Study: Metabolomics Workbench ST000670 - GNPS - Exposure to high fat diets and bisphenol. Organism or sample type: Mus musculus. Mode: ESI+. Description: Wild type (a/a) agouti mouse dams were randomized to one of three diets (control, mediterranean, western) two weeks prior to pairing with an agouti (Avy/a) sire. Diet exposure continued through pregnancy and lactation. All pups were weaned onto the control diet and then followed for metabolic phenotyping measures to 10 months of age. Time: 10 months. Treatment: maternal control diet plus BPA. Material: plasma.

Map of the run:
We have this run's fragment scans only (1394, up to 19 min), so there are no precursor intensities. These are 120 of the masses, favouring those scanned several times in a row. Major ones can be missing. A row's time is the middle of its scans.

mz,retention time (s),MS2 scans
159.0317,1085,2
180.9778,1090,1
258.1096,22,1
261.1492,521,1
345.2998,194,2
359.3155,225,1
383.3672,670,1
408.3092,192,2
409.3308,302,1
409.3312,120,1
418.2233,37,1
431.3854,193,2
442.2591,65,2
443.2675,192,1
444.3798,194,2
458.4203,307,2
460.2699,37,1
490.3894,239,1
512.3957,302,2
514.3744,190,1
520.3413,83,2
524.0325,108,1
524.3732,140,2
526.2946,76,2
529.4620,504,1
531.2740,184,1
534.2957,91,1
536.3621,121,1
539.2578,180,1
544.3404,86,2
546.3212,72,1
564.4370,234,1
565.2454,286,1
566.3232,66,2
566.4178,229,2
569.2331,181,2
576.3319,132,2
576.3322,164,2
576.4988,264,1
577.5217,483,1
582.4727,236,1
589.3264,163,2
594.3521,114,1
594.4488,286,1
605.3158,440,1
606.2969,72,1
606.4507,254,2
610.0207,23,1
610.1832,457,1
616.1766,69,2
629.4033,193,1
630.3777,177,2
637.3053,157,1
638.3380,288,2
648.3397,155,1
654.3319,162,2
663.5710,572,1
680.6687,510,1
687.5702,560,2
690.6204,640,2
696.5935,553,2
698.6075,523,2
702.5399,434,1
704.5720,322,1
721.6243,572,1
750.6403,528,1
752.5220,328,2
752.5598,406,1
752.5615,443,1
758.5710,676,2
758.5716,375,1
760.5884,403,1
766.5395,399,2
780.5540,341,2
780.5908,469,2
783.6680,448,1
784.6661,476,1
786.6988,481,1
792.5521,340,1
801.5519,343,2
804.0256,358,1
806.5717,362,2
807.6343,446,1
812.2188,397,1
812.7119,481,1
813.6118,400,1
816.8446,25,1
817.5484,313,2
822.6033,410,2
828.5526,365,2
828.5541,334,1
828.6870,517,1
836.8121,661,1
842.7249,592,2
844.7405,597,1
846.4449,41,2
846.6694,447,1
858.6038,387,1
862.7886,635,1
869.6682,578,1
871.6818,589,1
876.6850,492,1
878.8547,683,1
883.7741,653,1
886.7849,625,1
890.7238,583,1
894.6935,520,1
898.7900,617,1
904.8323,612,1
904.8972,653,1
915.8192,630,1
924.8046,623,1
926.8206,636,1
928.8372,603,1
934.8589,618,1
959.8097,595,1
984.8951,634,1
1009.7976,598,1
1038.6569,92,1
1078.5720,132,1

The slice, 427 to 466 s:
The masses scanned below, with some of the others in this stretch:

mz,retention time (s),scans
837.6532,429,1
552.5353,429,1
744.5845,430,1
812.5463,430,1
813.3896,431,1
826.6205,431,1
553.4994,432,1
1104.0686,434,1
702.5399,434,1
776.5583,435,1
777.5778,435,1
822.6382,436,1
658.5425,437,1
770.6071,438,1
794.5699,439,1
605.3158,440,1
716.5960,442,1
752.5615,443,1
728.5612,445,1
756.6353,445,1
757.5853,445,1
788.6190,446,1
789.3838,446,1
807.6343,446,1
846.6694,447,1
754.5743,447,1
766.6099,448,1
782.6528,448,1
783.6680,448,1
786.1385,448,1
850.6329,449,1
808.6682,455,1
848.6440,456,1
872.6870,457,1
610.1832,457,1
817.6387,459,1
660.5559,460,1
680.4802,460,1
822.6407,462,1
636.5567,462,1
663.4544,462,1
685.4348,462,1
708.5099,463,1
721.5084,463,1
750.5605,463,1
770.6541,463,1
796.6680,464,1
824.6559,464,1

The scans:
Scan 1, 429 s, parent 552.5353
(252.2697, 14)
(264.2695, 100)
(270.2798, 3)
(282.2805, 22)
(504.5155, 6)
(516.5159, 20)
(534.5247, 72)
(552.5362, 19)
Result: ceramide; Cer 18:1;O2/17:0; C35H69NO3; [M+H]+.
Fragment ions: 552.5362 C35H70NO3+ (precursor) | 534.5247 C35H68NO2+ (loss of H2O) | 516.5159 C35H66NO+ (loss of 2 H2O) | 504.5155 C34H66NO+ (loss of CH4O2) | 282.2805 C18H36NO+ | 264.2695 C18H34N+ | 252.2697 C17H34N+

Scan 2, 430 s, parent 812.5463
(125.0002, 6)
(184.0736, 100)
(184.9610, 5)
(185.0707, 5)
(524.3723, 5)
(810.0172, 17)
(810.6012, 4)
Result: A weak lead: PC 36:5;O2, C44H78NO10P, [M+H]+. Estimated probability 0.69.
Fragment ions: 524.3723 C26H55NO7P+ | 184.0736 C5H15NO4P+ | 125.0002 C2H6O4P+

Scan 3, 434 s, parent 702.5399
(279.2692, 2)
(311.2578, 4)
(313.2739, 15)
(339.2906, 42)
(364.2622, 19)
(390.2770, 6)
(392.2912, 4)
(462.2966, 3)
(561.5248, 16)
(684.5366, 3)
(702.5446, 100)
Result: Ion C39H77NO7P+, likely [M+H]+ of C39H76NO7P; structure open. Estimated probability 1.00.
Fragment ions: 702.5446 C39H77NO7P+ (precursor) | 684.5366 C39H75NO6P+ (loss of H2O) | 561.5248 C37H69O3+ | 462.2966 C23H45NO6P+ | 392.2912 C20H43NO4P+ | 390.2770 C20H41NO4P+ | 339.2906 C21H39O3+ | 313.2739 C19H37O3+ | 311.2578 C19H35O3+

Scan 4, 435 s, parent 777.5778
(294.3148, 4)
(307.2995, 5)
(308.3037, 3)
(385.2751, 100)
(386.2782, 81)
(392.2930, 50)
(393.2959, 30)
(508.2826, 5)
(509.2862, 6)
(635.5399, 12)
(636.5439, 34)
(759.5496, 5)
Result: Tentative composition C46H82O7P+. Another ion of the same compound would help confirm this. Estimated probability 0.66.
Fragment ions: 392.2930 C24H40O4+• | 385.2751 C25H37O3+ | 307.2995 C21H39O+

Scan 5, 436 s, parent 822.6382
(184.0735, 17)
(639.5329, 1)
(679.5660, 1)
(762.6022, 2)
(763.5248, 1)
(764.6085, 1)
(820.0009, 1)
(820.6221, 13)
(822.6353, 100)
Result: Lipid: PC O-40:5 (C48H88NO7P, [M+H]+).
Fragment ions: 822.6353 C48H89NO7P+ (precursor) | 184.0735 C5H15NO4P+

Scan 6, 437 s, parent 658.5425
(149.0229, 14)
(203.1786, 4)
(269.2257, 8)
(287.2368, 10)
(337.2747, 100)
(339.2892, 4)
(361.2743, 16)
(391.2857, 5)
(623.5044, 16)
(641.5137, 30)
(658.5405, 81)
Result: Level 3: DG 18:2_20:4 | C41H68O5 | [M+NH4]+. Double-bond positions are not determined.
Fragment ions: 658.5405 C41H72NO5+ (precursor) | 641.5137 C41H69O5+ (loss of NH3) | 623.5044 C41H67O4+ (loss of H2O + NH3) | 391.2857 C24H39O4+ | 361.2743 C23H37O3+ | 337.2747 C21H37O3+ | 287.2368 C20H31O+ | 269.2257 C20H29+ | 203.1786 C15H23+ | 149.0229 C8H5O3+

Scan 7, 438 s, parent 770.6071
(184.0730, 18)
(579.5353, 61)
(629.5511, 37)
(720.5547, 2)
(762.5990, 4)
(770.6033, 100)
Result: A weak lead: PC O-36:3, C44H85NO7P, [M]+. Estimated probability 0.59.
Fragment ions: 770.6033 C44H85NO7P+ (precursor) | 629.5511 C41H73O4+ | 579.5353 C37H71O4+ | 184.0730 C5H15NO4P+

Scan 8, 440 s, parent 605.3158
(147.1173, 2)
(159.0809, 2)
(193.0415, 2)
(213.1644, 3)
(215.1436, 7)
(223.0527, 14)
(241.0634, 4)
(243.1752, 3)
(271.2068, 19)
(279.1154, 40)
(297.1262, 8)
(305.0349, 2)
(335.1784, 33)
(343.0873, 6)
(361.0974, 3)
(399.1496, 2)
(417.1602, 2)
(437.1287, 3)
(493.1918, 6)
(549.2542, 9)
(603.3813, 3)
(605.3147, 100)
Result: Level 3: C33H50O6P2 | [M+H]+ | Bis (2,4-di-tert-butylphenyl) pentaerythritol diphosphite or isomer | CC(C)(C)c1ccc(OP2OCC3(CO2)COP(Oc2ccc(C(C)(C)C)cc2C(C)(C)C)OC3)c(C(C)(C)C)c1.
Fragment ions: 605.3147 C33H51O6P2+ (precursor) | 335.1784 C19H28O3P+ | 271.2068 C19H27O+ | 243.1752 C17H23O+ | 215.1436 C15H19O+ | 213.1644 C16H21+ | 159.0809 C11H11O+

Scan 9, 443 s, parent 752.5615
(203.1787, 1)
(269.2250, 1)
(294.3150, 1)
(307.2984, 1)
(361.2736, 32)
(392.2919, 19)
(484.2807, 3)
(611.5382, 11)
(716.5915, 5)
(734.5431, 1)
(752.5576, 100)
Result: [M+H]+ of PE O-38:5, C43H78NO7P. Estimated probability 0.99.
Fragment ions: 752.5576 C43H79NO7P+ (precursor) | 734.5431 C43H77NO6P+ (loss of H2O) | 611.5382 C41H71O3+ | 484.2807 C25H43NO6P+ | 392.2919 C20H43NO4P+ | 361.2736 C23H37O3+ | 307.2984 C21H39O+ | 294.3150 C20H40N+

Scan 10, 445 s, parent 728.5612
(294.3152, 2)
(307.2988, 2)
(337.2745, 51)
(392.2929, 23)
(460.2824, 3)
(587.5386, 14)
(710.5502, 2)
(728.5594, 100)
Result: Ion formula C41H79NO7P+; adduct and structure open. Estimated probability 0.99.
Fragment ions: 728.5594 C41H79NO7P+ (precursor) | 587.5386 C39H71O3+ | 460.2824 C23H43NO6P+ | 337.2745 C21H37O3+ | 307.2988 C21H39O+ | 294.3152 C20H40N+

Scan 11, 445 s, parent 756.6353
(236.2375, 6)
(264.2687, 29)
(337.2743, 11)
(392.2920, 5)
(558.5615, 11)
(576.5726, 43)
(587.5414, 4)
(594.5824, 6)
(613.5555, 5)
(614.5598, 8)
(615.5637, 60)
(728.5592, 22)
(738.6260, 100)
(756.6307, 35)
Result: [M+H]+ of HexCer 38:1;O2, C44H85NO8. Estimated probability 0.96.
Fragment ions: 756.6307 C44H86NO8+ (precursor) | 738.6260 C44H84NO7+ (loss of H2O) | 613.5555 C41H73O3+ | 594.5824 C38H76NO3+ | 576.5726 C38H74NO2+ | 558.5615 C38H72NO+ | 337.2743 C21H37O3+ | 264.2687 C18H34N+ | 236.2375 C16H30N+

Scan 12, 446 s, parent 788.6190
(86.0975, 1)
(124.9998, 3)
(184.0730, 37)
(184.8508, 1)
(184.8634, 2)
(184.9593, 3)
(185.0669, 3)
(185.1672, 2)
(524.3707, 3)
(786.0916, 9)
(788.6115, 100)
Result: PC 36:1, C44H86NO8P, [M+H]+; phosphatidylcholine by its class-specific fragments. Only the total of carbons and double bonds is known.
Fragment ions: 788.6115 C44H87NO8P+ (precursor) | 524.3707 C26H55NO7P+ | 184.0730 C5H15NO4P+ | 124.9998 C2H6O4P+

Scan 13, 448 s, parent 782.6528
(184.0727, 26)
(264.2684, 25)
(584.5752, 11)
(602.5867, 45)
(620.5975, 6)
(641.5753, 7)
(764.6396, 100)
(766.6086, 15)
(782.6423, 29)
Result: Ion C46H88NO8+, likely [M+H]+ of C46H87NO8; structure open. Estimated probability 0.96.
Fragment ions: 782.6423 C46H88NO8+ (precursor) | 764.6396 C46H86NO7+ (loss of H2O) | 641.5753 C39H77O6+ | 620.5975 C40H78NO3+ | 602.5867 C40H76NO2+ | 584.5752 C40H74NO+ | 264.2684 C18H34N+

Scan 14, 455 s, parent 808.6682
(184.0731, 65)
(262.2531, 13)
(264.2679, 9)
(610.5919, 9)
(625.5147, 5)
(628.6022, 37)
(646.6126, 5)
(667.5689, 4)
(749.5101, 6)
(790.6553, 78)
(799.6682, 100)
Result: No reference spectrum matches. Formula: undetermined. Neutral losses: H2O to 790.6553, C6H12O6 to 628.6022.

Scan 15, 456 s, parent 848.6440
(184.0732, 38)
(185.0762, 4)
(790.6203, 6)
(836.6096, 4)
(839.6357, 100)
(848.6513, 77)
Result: Tentative composition C48H90NNaO7P+. What was isolated is the M+2 isotope of that ion.

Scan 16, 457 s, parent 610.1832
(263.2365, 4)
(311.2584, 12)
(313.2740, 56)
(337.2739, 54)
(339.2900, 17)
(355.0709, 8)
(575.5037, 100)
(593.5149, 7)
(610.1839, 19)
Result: Reads as siloxane background ion. A better scan would help confirm this. Estimated probability 0.93.

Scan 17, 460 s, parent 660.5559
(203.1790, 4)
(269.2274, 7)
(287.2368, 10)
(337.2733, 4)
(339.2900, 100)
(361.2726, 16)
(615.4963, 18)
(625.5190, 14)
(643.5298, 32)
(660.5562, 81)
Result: Fragments are those of a diacylglycerol. Mass fits DG 18:1_20:4, C41H70O5, as [M+NH4]+. Double-bond positions are not determined.
Fragment ions: 660.5562 C41H74NO5+ (precursor) | 643.5298 C41H71O5+ (loss of NH3) | 625.5190 C41H69O4+ (loss of H2O + NH3) | 615.4963 C39H67O5+ (loss of C2H7N) | 361.2726 C23H37O3+ | 339.2900 C21H39O3+ | 287.2368 C20H31O+ | 269.2274 C20H29+ | 203.1790 C15H23+

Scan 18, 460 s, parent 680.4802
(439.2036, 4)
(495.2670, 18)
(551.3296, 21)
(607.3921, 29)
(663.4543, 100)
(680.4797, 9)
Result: [M+NH4]+ of C42H63O4P, probably Tris(2,4-di-tert-butylphenyl)phosphate, CC(C)(C)c1ccc(OP(=O)(Oc2ccc(C(C)(C)C)cc2C(C)(C)C)Oc2ccc(C(C)(C)C)cc2C(C)(C)C)c(C(C)(C)C)c1. Estimated probability 0.73. Likely class: Organic phosphoric acids and derivatives.
Fragment ions: 680.4797 C42H67NO4P+ (precursor) | 663.4543 C42H64O4P+ (loss of NH3) | 607.3921 C38H56O4P+ (loss of C4H11N) | 551.3296 C34H48O4P+ | 495.2670 C30H40O4P+ | 439.2036 C26H32O4P+
Possible structures for C42H63O4P [M+NH4]+ (probability): Tris(2,4-di-tert-butylphenyl)phosphate, CC(C)(C)c1ccc(OP(=O)(Oc2ccc(C(C)(C)C)cc2C(C)(C)C)Oc2ccc(C(C)(C)C)cc2C(C)(C)C)c(C(C)(C)C)c1: 0.73 | tris(3,5-ditert-butylphenyl) phosphate, CC(C)(C)c1cc(OP(=O)(Oc2cc(C(C)(C)C)cc(C(C)(C)C)c2)Oc2cc(C(C)(C)C)cc(C(C)(C)C)c2)cc(C(C)(C)C)c1: 0.04 | not listed: 0.23

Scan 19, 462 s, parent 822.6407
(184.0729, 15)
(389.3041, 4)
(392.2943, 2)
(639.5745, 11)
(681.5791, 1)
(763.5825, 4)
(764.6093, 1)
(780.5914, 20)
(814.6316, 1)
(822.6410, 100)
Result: ether phosphatidylcholine; PC O-40:5; C48H88NO7P; [M+H]+. Sum composition; the individual chains are not resolved.
Fragment ions: 822.6410 C48H89NO7P+ (precursor) | 780.5914 C45H83NO7P+ (loss of C3H6) | 763.5825 C45H82NO6P+• | 389.3041 C25H41O3+ | 184.0729 C5H15NO4P+

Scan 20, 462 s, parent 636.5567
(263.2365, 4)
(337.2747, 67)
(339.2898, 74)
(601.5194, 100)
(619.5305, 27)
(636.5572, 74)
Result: The fragments point to diacylglycerol: DG 18:1_18:2, C39H70O5, [M+NH4]+. Double-bond positions are not determined.
Fragment ions: 636.5572 C39H74NO5+ (precursor) | 619.5305 C39H71O5+ (loss of NH3) | 601.5194 C39H69O4+ (loss of H2O + NH3) | 339.2898 C21H39O3+ | 337.2747 C21H37O3+ | 263.2365 C18H31O+

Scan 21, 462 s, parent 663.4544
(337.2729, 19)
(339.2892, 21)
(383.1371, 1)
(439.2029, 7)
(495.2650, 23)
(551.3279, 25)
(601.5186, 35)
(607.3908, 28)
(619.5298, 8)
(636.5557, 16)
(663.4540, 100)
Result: Comes out with scan 18, and the two masses fit one molecule, C42H63O4P, as [M+NH4]+ there and [M+H]+ here. That would make the ion C42H64O4P+.

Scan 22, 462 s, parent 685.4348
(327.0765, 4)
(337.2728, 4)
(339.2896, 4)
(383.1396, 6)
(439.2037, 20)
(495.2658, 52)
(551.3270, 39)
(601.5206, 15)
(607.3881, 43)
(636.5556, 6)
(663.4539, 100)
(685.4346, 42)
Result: Appears at about the same time as scan 18, and the two masses fit one molecule, C42H63O4P, as [M+NH4]+ there and [M+Na]+ here. That would make the ion C42H63NaO4P+.
Fragment ions: 685.4346 C42H63NaO4P+ (precursor) | 607.3881 C36H57NaO4P+ (loss of C6H6)

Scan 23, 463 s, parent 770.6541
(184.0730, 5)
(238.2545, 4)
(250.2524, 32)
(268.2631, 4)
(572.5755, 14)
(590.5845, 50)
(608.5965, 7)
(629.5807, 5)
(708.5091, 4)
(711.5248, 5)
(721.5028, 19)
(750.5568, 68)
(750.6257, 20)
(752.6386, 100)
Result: Ion C45H88NO8+, likely [M+H]+ of C45H87NO8; structure open. Estimated probability 0.99.
Fragment ions: 752.6386 C45H86NO7+ (loss of H2O) | 608.5965 C39H78NO3+ | 590.5845 C39H76NO2+ | 572.5755 C39H74NO+ | 250.2524 C17H32N+

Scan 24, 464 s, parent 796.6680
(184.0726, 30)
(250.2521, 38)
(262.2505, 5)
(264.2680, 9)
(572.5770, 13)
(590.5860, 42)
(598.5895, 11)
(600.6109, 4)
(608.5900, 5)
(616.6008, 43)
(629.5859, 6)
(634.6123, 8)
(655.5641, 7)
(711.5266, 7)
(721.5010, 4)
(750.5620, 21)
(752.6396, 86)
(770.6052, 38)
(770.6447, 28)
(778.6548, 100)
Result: Tentative composition C47H90NO8+. A better scan would help confirm this. Estimated probability 0.77.
Fragment ions: 778.6548 C47H88NO7+ (loss of H2O) | 752.6396 C45H86NO7+ (loss of C2H4O) | 634.6123 C41H80NO3+ | 629.5859 C42H77O3+ | 616.6008 C41H78NO2+ | 600.6109 C41H78NO+ | 590.5860 C39H76NO2+ | 572.5770 C39H74NO+ | 264.2680 C18H34N+ | 250.2521 C17H32N+

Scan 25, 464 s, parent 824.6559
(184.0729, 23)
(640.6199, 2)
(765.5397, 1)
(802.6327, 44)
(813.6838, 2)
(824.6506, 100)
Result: Lipid: PC O-40:4 (C48H90NO7P, [M+H]+).
Fragment ions: 824.6506 C48H91NO7P+ (precursor) | 184.0729 C5H15NO4P+

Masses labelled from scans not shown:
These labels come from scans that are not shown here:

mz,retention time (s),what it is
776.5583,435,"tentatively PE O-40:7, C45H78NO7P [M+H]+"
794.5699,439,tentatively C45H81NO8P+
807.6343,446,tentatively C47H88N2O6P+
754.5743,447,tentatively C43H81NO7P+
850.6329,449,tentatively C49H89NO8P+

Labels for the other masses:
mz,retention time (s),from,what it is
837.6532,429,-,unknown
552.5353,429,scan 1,"Cer 18:1;O2/17:0, C35H69NO3 [M+H]+"
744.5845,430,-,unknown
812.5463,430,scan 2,"tentatively PC 36:5;O2, C44H78NO10P [M+H]+"
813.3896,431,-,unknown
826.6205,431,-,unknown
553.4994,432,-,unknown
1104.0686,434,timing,probably [2M+H]+ of the molecule that gives 552.5353 (Cer 18:1;O2/17:0)
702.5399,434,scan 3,probably C39H76NO7P [M+H]+
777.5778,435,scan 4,tentatively C46H82O7P+
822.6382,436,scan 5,"PC O-40:5, C48H88NO7P [M+H]+"
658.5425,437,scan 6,"DG 18:2_20:4, C41H68O5 [M+NH4]+"
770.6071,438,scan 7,"tentatively PC O-36:3, C44H85NO7P [M]+"
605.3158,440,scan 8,"tentatively Bis (2,4-di-tert-butylphenyl) pentaerythritol diphosphite or an isomer, C33H50O6P2 [M+H]+, usually a lab contaminant"
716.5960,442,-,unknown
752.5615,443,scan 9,"PE O-38:5, C43H78NO7P [M+H]+"
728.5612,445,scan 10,C41H79NO7P+
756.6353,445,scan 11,"HexCer 38:1;O2, C44H85NO8 [M+H]+"
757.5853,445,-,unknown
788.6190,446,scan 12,"PC 36:1, C44H86NO8P [M+H]+"
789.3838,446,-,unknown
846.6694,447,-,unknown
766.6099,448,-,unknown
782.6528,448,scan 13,probably C46H87NO8 [M+H]+
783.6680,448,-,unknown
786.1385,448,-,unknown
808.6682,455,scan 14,unknown
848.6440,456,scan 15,perhaps an isotope peak of C48H90NNaO7P+
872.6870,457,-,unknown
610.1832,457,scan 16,probably a siloxane background ion
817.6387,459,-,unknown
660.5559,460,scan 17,"DG 18:1_20:4, C41H70O5 [M+NH4]+"
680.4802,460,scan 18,"likely Tris(2,4-di-tert-butylphenyl)phosphate, C42H63O4P [M+NH4]+, usually a lab contaminant"
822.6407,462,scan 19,"PC O-40:5, C48H88NO7P [M+H]+"
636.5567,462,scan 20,"DG 18:1_18:2, C39H70O5 [M+NH4]+"
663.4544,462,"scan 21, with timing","probably [M+H]+ of the molecule that gives 680.4802 (likely Tris(2,4-di-tert-butylphenyl)phosphate), usually a lab contaminant"
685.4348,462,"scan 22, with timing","probably [M+Na]+ of the molecule that gives 680.4802 (likely Tris(2,4-di-tert-butylphenyl)phosphate), usually a lab contaminant"
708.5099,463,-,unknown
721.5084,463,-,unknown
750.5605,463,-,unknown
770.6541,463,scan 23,probably C45H87NO8 [M+H]+
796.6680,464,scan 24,tentatively C47H90NO8+
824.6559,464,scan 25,"PC O-40:4, C48H90NO7P [M+H]+"

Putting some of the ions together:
- At 429 s, 2 masses probably come from one molecule, Cer 18:1;O2/17:0 (C35H69NO3): 552.5353 [M+H]+ and 1104.0686 [2M+H]+.
- At 460 s, 3 masses probably come from one molecule, likely Tris(2,4-di-tert-butylphenyl)phosphate (C42H63O4P), usually a lab contaminant: 680.4802 [M+NH4]+, 663.4544 [M+H]+ and 685.4348 [M+Na]+.